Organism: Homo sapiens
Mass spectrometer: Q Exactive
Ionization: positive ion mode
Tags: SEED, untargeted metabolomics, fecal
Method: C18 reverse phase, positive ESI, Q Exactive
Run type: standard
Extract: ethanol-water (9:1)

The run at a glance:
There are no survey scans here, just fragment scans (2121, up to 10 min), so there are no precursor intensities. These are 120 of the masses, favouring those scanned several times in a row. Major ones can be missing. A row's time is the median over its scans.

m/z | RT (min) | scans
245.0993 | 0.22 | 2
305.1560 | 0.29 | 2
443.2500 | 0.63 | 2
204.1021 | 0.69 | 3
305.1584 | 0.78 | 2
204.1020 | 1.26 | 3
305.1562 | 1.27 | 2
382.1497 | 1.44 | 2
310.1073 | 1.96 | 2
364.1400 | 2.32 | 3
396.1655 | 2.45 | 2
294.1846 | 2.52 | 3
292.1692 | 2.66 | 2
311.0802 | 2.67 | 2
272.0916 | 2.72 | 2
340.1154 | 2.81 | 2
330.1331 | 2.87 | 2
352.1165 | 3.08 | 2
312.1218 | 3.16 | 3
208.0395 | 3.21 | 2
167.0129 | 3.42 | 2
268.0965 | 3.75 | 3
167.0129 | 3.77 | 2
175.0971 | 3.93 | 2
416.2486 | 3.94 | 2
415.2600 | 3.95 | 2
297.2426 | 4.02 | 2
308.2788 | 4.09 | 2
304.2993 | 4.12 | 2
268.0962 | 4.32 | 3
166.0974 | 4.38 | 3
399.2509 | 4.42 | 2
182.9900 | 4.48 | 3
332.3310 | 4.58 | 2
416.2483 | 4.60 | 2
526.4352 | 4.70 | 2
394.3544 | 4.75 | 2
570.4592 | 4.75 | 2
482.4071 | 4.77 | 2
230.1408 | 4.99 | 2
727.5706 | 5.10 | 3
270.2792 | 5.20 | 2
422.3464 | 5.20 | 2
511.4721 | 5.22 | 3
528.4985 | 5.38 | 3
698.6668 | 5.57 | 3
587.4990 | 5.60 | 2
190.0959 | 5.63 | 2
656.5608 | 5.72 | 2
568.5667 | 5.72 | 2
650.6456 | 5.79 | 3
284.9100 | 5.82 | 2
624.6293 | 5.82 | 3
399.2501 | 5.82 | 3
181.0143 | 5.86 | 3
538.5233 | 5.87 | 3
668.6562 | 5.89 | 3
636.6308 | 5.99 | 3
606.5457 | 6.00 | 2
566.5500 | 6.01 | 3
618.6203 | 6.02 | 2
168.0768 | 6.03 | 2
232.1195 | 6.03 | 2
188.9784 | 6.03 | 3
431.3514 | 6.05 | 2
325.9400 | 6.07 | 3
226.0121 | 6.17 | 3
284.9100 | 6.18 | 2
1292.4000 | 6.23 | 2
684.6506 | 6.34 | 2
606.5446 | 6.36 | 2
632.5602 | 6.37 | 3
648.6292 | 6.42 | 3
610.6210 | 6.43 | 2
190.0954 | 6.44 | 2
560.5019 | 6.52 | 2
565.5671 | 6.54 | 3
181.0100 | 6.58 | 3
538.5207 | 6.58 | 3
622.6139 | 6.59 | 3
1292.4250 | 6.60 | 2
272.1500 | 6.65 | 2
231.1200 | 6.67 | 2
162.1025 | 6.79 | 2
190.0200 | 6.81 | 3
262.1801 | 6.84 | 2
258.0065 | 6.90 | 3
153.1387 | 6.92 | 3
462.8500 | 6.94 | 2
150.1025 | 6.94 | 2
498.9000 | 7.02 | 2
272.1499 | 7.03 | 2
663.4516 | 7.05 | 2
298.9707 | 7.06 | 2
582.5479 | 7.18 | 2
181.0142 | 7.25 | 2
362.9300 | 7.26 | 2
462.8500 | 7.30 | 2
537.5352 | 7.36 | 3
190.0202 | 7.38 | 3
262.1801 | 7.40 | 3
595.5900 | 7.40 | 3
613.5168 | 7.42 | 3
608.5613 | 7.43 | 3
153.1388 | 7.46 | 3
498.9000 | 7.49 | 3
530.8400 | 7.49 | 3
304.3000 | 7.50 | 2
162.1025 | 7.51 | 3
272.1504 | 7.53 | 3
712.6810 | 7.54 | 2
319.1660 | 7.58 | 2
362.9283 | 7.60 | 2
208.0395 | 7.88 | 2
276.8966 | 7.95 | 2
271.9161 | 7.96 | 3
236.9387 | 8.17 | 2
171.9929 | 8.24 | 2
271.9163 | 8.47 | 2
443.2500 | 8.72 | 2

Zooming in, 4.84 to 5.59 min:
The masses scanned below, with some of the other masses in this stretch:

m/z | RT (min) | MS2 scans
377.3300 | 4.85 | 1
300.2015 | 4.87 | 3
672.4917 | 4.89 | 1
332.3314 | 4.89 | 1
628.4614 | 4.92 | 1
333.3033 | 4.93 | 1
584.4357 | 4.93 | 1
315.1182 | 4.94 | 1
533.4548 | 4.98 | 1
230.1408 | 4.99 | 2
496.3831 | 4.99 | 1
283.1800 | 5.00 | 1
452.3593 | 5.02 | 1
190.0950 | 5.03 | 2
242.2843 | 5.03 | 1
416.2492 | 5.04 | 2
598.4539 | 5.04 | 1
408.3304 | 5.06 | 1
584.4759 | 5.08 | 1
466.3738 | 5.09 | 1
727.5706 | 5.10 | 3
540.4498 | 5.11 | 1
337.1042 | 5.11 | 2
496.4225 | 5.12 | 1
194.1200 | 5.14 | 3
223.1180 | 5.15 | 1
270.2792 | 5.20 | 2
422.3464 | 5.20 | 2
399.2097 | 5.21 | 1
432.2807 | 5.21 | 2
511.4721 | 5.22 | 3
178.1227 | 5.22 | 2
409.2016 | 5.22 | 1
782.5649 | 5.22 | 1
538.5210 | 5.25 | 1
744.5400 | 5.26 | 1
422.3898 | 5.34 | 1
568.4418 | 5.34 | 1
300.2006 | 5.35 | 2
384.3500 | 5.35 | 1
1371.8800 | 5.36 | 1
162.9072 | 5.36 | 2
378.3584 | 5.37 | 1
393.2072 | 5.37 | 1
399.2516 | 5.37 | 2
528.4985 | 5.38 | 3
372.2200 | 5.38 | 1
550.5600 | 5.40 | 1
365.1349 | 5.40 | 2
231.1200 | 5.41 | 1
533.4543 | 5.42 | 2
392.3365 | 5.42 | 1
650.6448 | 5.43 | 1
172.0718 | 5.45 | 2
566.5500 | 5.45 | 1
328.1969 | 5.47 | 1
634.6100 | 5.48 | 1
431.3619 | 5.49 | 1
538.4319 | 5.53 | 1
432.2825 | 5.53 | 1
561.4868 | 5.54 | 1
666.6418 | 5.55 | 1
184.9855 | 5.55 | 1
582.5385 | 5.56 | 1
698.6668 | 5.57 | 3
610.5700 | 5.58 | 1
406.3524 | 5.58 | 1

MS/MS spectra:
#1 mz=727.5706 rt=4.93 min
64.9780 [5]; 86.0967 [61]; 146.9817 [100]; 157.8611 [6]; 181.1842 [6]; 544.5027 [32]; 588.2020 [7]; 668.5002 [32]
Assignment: Likely formula C39H81N2O6P ([M+Na]+, ion C39H81N2NaO6P+). (p = 0.89).
Fragment ions:
- 86.0967 C5H12N+
- 146.9817 C2H5NaO4P+
- 668.5002 C36H72NNaO6P+ (loss of C3H9N)

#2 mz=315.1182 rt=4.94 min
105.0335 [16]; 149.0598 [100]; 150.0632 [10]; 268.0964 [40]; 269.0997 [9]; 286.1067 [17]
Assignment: Candidate ion formulas, none certain: C13H19N2O7+, score 0.38. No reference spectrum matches.

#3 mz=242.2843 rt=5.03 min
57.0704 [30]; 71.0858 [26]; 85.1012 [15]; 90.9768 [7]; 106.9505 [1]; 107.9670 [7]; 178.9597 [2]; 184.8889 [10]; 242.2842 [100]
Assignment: Ion formula C16H36N+; adduct and structure open. (p = 0.95). Class: Organonitrogen compounds. A better scan would help confirm this.
Fragment ions:
- 57.0704 C4H9+
- 71.0858 C5H11+
- 85.1012 C6H13+
- 242.2842 precursor

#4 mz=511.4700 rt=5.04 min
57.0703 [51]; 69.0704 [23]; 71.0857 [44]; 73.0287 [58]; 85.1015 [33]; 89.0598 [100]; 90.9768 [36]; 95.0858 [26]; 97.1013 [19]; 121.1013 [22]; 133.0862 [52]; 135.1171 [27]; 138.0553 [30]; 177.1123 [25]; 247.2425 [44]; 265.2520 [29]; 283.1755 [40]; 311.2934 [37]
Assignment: Low-mass fragments fit 135.1171 C10H15+, 121.1013 C9H13+, 97.1013 C7H13+, 95.0858 C7H11+, 89.0598 C4H9O2+, 85.1015 C6H13+, 73.0287 C3H5O2+, 71.0857 C5H11+, 69.0704 C5H9+, 57.0703 C4H9+. Commonly read as 89.0598 (polyethylene glycol unit), though other structures fit. Formula: undetermined. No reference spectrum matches.

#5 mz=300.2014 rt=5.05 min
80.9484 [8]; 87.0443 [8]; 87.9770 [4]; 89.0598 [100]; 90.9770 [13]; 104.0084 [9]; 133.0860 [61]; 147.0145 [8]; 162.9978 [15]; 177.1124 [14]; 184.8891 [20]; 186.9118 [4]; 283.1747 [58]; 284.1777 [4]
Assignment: Likely Hexaethylene glycol, OCCOCCOCCOCCOCCOCCO or a close isomer (C12H26O7, [M+NH4]+). (p = 0.87). Class: Organooxygen compounds.
Fragment ions:
- 87.0443 C4H7O2+
- 89.0598 C4H9O2+
- 133.0860 C6H13O3+
- 283.1747 C12H27O7+ (loss of NH3)
Possible structures for C12H26O7 [M+NH4]+ (probability):
- Hexaethylene glycol, OCCOCCOCCOCCOCCOCCO: 0.47
- none of these: 0.53

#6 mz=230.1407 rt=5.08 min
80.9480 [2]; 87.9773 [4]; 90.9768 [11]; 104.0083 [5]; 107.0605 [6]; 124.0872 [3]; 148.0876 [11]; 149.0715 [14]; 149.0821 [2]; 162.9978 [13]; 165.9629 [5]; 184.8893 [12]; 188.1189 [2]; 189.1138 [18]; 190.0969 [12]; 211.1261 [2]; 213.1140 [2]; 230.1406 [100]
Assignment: Ion formula probably C12H16N5+.

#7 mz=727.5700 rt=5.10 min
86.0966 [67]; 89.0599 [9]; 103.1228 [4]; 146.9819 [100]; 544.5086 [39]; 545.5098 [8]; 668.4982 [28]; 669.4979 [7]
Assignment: Likely formula C39H81N2O6P ([M+Na]+, ion C39H81N2NaO6P+). (p = 0.89).
Fragment ions:
- 86.0966 C5H12N+
- 103.1228 C5H15N2+
- 146.9819 C2H5NaO4P+
- 668.4982 C36H72NNaO6P+ (loss of C3H9N)
- 669.4979 C35H71N2NaO6P+ (loss of C4H10)

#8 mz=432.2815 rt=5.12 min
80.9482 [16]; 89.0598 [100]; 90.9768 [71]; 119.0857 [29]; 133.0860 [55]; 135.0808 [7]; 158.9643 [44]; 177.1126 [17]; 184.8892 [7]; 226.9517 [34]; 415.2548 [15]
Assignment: Likely Nonaethylene glycol, OCCOCCOCCOCCOCCOCCOCCOCCOCCO (C18H38O10, [M+NH4]+). (p = 0.88). Class: Organooxygen compounds.
Fragment ions:
- 89.0598 C4H9O2+
- 119.0857 C9H11+
- 133.0860 C6H13O3+
- 135.0808 C9H11O+
- 177.1126 C8H17O4+
- 415.2548 C18H39O10+ (loss of NH3)
Possible structures for C18H38O10 [M+NH4]+ (probability):
- Nonaethylene glycol, OCCOCCOCCOCCOCCOCCOCCOCCOCCO: 0.88
- none of these: 0.12

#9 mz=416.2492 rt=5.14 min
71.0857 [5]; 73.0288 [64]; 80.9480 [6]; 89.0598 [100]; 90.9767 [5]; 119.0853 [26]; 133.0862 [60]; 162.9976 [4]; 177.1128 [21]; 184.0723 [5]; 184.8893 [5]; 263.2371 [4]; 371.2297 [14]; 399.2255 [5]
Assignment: Likely formula C17H34O10 ([M+NH4]+, ion C17H38NO10+). (p = 0.88). Class: Carboxylic acids and derivatives.
Fragment ions:
- 71.0857 C5H11+
- 73.0288 C3H5O2+
- 89.0598 C4H9O2+
- 119.0853 C9H11+
- 133.0862 C6H13O3+
- 177.1128 C8H17O4+
- 371.2297 C16H35O9+ (loss of CH3NO)
- 399.2255 C17H35O10+ (loss of NH3)
Possible structures for C17H34O10 [M+NH4]+ (probability):
- O=COCCOCCOCCOCCOCCOCCOCCOCCO (in silico): 0.21
- none of these: 0.79

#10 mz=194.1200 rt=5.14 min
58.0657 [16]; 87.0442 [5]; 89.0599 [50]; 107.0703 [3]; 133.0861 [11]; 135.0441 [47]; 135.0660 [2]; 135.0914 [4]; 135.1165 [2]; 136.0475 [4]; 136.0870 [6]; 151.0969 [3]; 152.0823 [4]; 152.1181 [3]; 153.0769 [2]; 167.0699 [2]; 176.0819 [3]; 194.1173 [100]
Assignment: Likely formula C11H15NO2 ([M+H]+, ion C11H16NO2+). (p = 0.87).
Fragment ions:
- 58.0657 C3H8N+
- 87.0442 C4H7O2+
- 135.0441 C8H7O2+ (loss of C3H9N)
- 135.1165 C10H15+ (loss of CHNO2)
- 136.0870 C9H12O+•
- 194.1173 precursor

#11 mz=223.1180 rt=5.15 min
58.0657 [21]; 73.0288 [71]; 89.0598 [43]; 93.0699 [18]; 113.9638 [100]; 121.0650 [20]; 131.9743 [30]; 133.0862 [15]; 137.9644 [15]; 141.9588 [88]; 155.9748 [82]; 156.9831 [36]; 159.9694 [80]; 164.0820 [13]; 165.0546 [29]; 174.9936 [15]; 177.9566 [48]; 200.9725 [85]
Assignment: Ion formula probably C9H19O6+. This spectrum alone may not be enough to confirm it. Much of the strong signal is not assigned to this ion.

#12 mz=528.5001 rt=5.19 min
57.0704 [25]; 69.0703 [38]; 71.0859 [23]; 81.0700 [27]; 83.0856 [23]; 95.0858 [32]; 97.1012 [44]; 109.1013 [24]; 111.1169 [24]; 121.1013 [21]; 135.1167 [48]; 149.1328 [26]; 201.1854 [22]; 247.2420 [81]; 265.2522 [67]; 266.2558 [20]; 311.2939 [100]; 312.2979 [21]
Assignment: Candidate ion formulas, none certain: C32H66NO4+, score 0.65. The first would be C32H62O4 as [M+NH4]+. Assuming C32H66NO4+: peaks explained: 311.2939 C20H39O2+, 265.2522 C18H33O+, 247.2420 C18H31+, 201.1854 C12H25O2+, 149.1328 C11H17+, 135.1167 C10H15+, 121.1013 C9H13+, 111.1169 C8H15+, 109.1013 C8H13+, 97.1012 C7H13+, 95.0858 C7H11+, 83.0856 C6H11+, 81.0700 C6H9+, 71.0859 C5H11+, 69.0703 C5H9+, 57.0704 C4H9+. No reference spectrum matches.

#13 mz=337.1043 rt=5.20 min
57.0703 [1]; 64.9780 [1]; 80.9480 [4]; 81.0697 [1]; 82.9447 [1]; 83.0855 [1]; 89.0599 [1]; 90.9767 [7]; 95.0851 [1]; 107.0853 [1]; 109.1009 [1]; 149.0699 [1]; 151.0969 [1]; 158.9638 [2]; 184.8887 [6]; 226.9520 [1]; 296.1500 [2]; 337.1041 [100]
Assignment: Ion formula probably C18H18NaO5+. A better scan would help confirm this.

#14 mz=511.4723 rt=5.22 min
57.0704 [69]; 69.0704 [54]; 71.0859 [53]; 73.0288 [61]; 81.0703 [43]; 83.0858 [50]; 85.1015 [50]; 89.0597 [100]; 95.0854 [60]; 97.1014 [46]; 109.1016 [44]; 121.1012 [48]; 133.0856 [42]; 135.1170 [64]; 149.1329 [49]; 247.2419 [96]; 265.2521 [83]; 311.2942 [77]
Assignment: Ion formula probably C32H63O4+. (p = 0.58).
Fragment ions:
- 57.0704 C4H9+
- 69.0704 C5H9+
- 71.0859 C5H11+
- 73.0288 C3H5O2+
- 81.0703 C6H9+
- 83.0858 C6H11+
- 85.1015 C6H13+
- 95.0854 C7H11+
- 97.1014 C7H13+
- 109.1016 C8H13+
- 121.1012 C9H13+
- 135.1170 C10H15+
- 149.1329 C11H17+
- 247.2419 C18H31+
- 265.2521 C18H33O+
- 311.2942 C20H39O2+

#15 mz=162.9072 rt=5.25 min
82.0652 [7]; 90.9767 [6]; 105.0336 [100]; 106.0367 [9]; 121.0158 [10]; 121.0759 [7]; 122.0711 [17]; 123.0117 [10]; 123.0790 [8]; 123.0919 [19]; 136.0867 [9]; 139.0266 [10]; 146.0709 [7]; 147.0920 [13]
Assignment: Formula: undetermined. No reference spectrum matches.

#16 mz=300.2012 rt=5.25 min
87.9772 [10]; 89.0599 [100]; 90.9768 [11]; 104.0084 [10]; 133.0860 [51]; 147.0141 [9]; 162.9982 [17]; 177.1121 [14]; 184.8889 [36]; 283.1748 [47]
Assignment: Likely Hexaethylene glycol, OCCOCCOCCOCCOCCOCCO (C12H26O7, [M+NH4]+). (p = 0.77).
Fragment ions:
- 89.0599 C4H9O2+
- 133.0860 C6H13O3+
- 283.1748 C12H27O7+ (loss of NH3)
Possible structures for C12H26O7 [M+NH4]+ (probability):
- Hexaethylene glycol, OCCOCCOCCOCCOCCOCCO: 0.77
- none of these: 0.23

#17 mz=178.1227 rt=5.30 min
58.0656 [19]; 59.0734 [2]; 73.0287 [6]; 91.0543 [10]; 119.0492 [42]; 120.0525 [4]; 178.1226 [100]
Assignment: Ion formula C11H16NO+; adduct and structure open. A better scan would help confirm this. (p = 0.98).
Fragment ions:
- 58.0656 C3H8N+
- 91.0543 C7H7+ (loss of C4H9NO)
- 119.0492 C8H7O+ (loss of C3H9N)
- 178.1226 precursor
Possible structures for C11H16NO [M]+ (probability):
- (2-formylphenyl)methyl-trimethylazanium, C[N+](C)(C)Cc1ccccc1C=O: 0.07
- (3-formylphenyl)methyl-trimethylazanium, C[N+](C)(C)Cc1cccc(C=O)c1: 0.04
- none of these: 0.89

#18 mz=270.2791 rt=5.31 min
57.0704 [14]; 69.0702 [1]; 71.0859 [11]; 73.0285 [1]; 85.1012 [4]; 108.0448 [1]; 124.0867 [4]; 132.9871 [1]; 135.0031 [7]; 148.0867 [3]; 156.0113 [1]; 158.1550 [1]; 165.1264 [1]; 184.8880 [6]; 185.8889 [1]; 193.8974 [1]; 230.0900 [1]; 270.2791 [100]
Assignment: Ion formula probably C17H36NO+. (p = 0.88).
Fragment ions:
- 57.0704 C4H9+
- 69.0702 C5H9+
- 71.0859 C5H11+
- 85.1012 C6H13+
- 158.1550 C9H20NO+
- 270.2791 precursor

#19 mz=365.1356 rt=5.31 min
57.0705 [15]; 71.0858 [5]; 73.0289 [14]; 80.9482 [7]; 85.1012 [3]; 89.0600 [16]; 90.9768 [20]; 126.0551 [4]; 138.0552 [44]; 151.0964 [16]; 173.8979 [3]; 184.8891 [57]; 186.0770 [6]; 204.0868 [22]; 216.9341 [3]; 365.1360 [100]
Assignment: Ion formula probably C20H22NaO5+. This ion alone may not settle the call.

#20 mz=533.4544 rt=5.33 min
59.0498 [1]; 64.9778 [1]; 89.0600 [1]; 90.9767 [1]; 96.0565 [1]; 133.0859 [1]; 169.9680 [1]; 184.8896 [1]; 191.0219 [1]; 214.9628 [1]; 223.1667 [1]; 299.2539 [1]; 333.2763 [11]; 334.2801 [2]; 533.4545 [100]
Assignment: Likely formula C32H62O4 ([M+Na]+, ion C32H62NaO4+). (p = 0.88). Class: Fatty Acyls. This ion alone may not settle the call.
Fragment ions:
- 59.0498 C3H7O+
- 223.1667 C12H24NaO2+
- 333.2763 C20H38NaO2+
- 533.4545 precursor

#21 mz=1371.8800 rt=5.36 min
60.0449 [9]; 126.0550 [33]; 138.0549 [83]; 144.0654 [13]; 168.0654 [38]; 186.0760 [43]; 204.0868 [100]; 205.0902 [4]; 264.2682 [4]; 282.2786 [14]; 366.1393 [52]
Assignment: Low-mass fragments fit 144.0654 C6H10NO3+, 60.0449 C2H6NO+. Formula: undetermined. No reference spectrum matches.

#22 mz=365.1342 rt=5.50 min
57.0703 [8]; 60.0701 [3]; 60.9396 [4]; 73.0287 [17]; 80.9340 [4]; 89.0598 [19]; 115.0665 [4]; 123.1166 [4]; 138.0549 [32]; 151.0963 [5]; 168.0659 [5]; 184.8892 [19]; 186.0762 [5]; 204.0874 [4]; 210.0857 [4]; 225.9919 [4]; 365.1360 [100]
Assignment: Ion formula C20H22NaO5+; adduct and structure open. This ion alone may not settle the call.

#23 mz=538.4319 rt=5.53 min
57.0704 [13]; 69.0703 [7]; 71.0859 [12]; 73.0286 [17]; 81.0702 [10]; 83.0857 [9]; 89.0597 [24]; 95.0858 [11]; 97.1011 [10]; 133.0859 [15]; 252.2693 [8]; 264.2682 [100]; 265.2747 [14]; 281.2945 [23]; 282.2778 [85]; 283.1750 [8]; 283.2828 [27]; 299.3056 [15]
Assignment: Ion formula probably C28H60NO8+. A better scan would help confirm this. (p = 0.66).
Fragment ions:
- 57.0704 C4H9+
- 69.0703 C5H9+
- 71.0859 C5H11+
- 73.0286 C3H5O2+
- 81.0702 C6H9+
- 83.0857 C6H11+
- 95.0858 C7H11+
- 97.1011 C7H13+
- 252.2693 C17H34N+
- 264.2682 C18H34N+
- 282.2778 C18H36NO+
- 283.1750 C12H27O7+

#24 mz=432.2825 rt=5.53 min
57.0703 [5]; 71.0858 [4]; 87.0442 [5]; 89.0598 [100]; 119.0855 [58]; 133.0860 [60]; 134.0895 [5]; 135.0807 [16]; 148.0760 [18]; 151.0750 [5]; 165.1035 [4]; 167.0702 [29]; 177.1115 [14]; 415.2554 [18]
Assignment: Likely Nonaethylene glycol, OCCOCCOCCOCCOCCOCCOCCOCCOCCO (C18H38O10, [M+NH4]+). (p = 0.89). Class: Organooxygen compounds.
Fragment ions:
- 57.0703 C4H9+
- 71.0858 C5H11+
- 87.0442 C4H7O2+
- 89.0598 C4H9O2+
- 119.0855 C9H11+
- 133.0860 C6H13O3+
- 135.0807 C9H11O+
- 151.0750 C9H11O2+
- 167.0702 C9H11O3+
- 177.1115 C8H17O4+
- 415.2554 C18H39O10+ (loss of NH3)
Possible structures for C18H38O10 [M+NH4]+ (probability):
- Nonaethylene glycol, OCCOCCOCCOCCOCCOCCOCCOCCOCCO: 0.89
- none of these: 0.11

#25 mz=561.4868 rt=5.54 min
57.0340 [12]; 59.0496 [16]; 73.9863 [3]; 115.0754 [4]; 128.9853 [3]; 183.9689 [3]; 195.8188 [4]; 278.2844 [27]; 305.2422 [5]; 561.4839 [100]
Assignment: Ion formula C36H65O4+; adduct and structure open. A better scan would help confirm this.

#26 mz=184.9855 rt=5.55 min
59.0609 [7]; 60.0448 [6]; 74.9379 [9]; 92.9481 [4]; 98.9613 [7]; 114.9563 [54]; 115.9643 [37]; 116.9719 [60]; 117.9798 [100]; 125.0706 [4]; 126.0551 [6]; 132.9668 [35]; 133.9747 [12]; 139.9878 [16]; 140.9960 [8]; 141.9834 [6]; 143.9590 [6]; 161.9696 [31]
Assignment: Reads as inorganic or metal-containing ion. (p = 0.80)

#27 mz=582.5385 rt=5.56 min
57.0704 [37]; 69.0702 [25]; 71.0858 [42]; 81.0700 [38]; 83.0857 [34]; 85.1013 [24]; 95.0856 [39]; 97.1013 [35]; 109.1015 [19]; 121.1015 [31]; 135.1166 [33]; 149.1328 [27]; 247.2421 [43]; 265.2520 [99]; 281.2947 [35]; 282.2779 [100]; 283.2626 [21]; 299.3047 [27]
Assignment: Low-mass fragments fit 149.1328 C11H17+, 135.1166 C10H15+, 121.1015 C9H13+, 109.1015 C8H13+, 97.1013 C7H13+, 95.0856 C7H11+, 85.1013 C6H13+, 83.0857 C6H11+, 81.0700 C6H9+, 71.0858 C5H11+, 69.0702 C5H9+, 57.0704 C4H9+. Formula: undetermined. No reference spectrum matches.

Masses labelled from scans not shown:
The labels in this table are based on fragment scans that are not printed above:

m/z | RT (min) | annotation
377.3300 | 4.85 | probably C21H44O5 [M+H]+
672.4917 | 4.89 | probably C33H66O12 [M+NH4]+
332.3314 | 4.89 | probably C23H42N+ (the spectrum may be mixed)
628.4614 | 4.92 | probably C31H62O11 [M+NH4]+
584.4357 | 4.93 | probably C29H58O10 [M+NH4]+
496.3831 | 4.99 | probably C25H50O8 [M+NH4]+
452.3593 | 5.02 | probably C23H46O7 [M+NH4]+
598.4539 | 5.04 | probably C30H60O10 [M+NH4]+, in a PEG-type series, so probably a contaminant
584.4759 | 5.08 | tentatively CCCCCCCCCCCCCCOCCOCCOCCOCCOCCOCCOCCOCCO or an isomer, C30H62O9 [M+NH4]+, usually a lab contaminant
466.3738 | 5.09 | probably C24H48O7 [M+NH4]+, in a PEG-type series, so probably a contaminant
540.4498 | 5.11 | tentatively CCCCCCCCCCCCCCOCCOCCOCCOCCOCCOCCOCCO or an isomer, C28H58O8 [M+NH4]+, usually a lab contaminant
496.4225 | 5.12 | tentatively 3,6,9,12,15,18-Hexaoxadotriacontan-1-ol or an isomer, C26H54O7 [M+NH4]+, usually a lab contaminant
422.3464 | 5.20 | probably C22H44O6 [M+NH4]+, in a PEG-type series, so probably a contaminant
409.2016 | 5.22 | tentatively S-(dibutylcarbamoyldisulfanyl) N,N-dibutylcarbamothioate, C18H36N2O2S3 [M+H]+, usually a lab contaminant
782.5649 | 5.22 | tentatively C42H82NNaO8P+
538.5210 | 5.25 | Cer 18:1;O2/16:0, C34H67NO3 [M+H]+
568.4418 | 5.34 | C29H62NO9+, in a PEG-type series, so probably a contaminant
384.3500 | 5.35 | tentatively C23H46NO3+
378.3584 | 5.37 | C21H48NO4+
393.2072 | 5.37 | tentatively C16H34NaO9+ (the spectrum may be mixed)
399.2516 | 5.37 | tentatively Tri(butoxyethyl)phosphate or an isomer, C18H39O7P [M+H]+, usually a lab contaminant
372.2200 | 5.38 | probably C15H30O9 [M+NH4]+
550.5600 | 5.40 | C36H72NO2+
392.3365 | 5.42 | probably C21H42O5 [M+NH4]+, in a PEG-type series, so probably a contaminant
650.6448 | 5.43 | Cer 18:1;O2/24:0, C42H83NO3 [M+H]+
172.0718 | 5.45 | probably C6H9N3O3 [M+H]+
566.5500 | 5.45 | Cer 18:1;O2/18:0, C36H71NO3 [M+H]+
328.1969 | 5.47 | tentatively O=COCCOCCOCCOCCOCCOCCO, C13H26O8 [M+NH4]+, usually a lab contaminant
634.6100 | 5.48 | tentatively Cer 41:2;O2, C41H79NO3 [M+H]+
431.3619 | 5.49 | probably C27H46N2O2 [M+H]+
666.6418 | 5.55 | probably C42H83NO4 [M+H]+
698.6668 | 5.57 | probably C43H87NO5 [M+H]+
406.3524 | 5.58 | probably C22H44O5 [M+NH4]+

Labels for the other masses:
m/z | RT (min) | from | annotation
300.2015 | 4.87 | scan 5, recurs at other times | likely Hexaethylene glycol or an isomer, C12H26O7 [M+NH4]+, usually a lab contaminant (perhaps background, or a peak's tail)
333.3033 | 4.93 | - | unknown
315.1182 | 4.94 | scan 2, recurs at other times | unknown (perhaps background, or a peak's tail)
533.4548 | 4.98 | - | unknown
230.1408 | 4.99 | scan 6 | tentatively C12H16N5+
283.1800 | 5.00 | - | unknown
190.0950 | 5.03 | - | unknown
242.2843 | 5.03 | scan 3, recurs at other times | probably C16H36N+ (perhaps background, or a peak's tail)
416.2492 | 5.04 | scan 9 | probably C17H34O10 [M+NH4]+
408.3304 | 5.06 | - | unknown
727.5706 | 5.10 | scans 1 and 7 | probably C39H81N2O6P [M+Na]+
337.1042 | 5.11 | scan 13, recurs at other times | tentatively C18H18NaO5+ (perhaps background, or a peak's tail)
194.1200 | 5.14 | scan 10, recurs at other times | probably C11H15NO2 [M+H]+ (perhaps background, or a peak's tail)
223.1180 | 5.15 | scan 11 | tentatively C9H19O6+ (the spectrum may be mixed)
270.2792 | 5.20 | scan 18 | tentatively C17H36NO+
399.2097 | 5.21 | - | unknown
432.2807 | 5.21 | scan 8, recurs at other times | likely Nonaethylene glycol, C18H38O10 [M+NH4]+, usually a lab contaminant (perhaps background, or a peak's tail)
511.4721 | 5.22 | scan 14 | tentatively C32H63O4+
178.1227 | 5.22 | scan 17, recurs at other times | probably C11H16NO+ (perhaps background, or a peak's tail)
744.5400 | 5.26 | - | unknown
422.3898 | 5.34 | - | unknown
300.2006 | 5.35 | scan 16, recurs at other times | likely Hexaethylene glycol, C12H26O7 [M+NH4]+, usually a lab contaminant (perhaps background, or a peak's tail)
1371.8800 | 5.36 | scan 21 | unknown
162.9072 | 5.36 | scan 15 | unknown
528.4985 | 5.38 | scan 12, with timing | probably [M+NH4]+ of the molecule that gives 533.4543 (C32H62O4)
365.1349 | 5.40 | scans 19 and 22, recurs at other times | tentatively C20H22NaO5+ (perhaps background, or a peak's tail)
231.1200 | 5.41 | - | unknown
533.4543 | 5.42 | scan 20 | probably C32H62O4 [M+Na]+
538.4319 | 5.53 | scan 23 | tentatively C28H60NO8+
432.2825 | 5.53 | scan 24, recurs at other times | likely Nonaethylene glycol, C18H38O10 [M+NH4]+, usually a lab contaminant (perhaps background, or a peak's tail)
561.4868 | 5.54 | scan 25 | probably C36H65O4+
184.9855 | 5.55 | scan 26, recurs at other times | probably an inorganic or metal-containing ion (perhaps background, or a peak's tail)
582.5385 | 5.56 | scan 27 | unknown
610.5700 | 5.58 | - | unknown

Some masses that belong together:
- At 5.42 min, 2 masses probably come from one molecule, C32H62O4: 533.4543 [M+Na]+ and 528.4985 [M+NH4]+.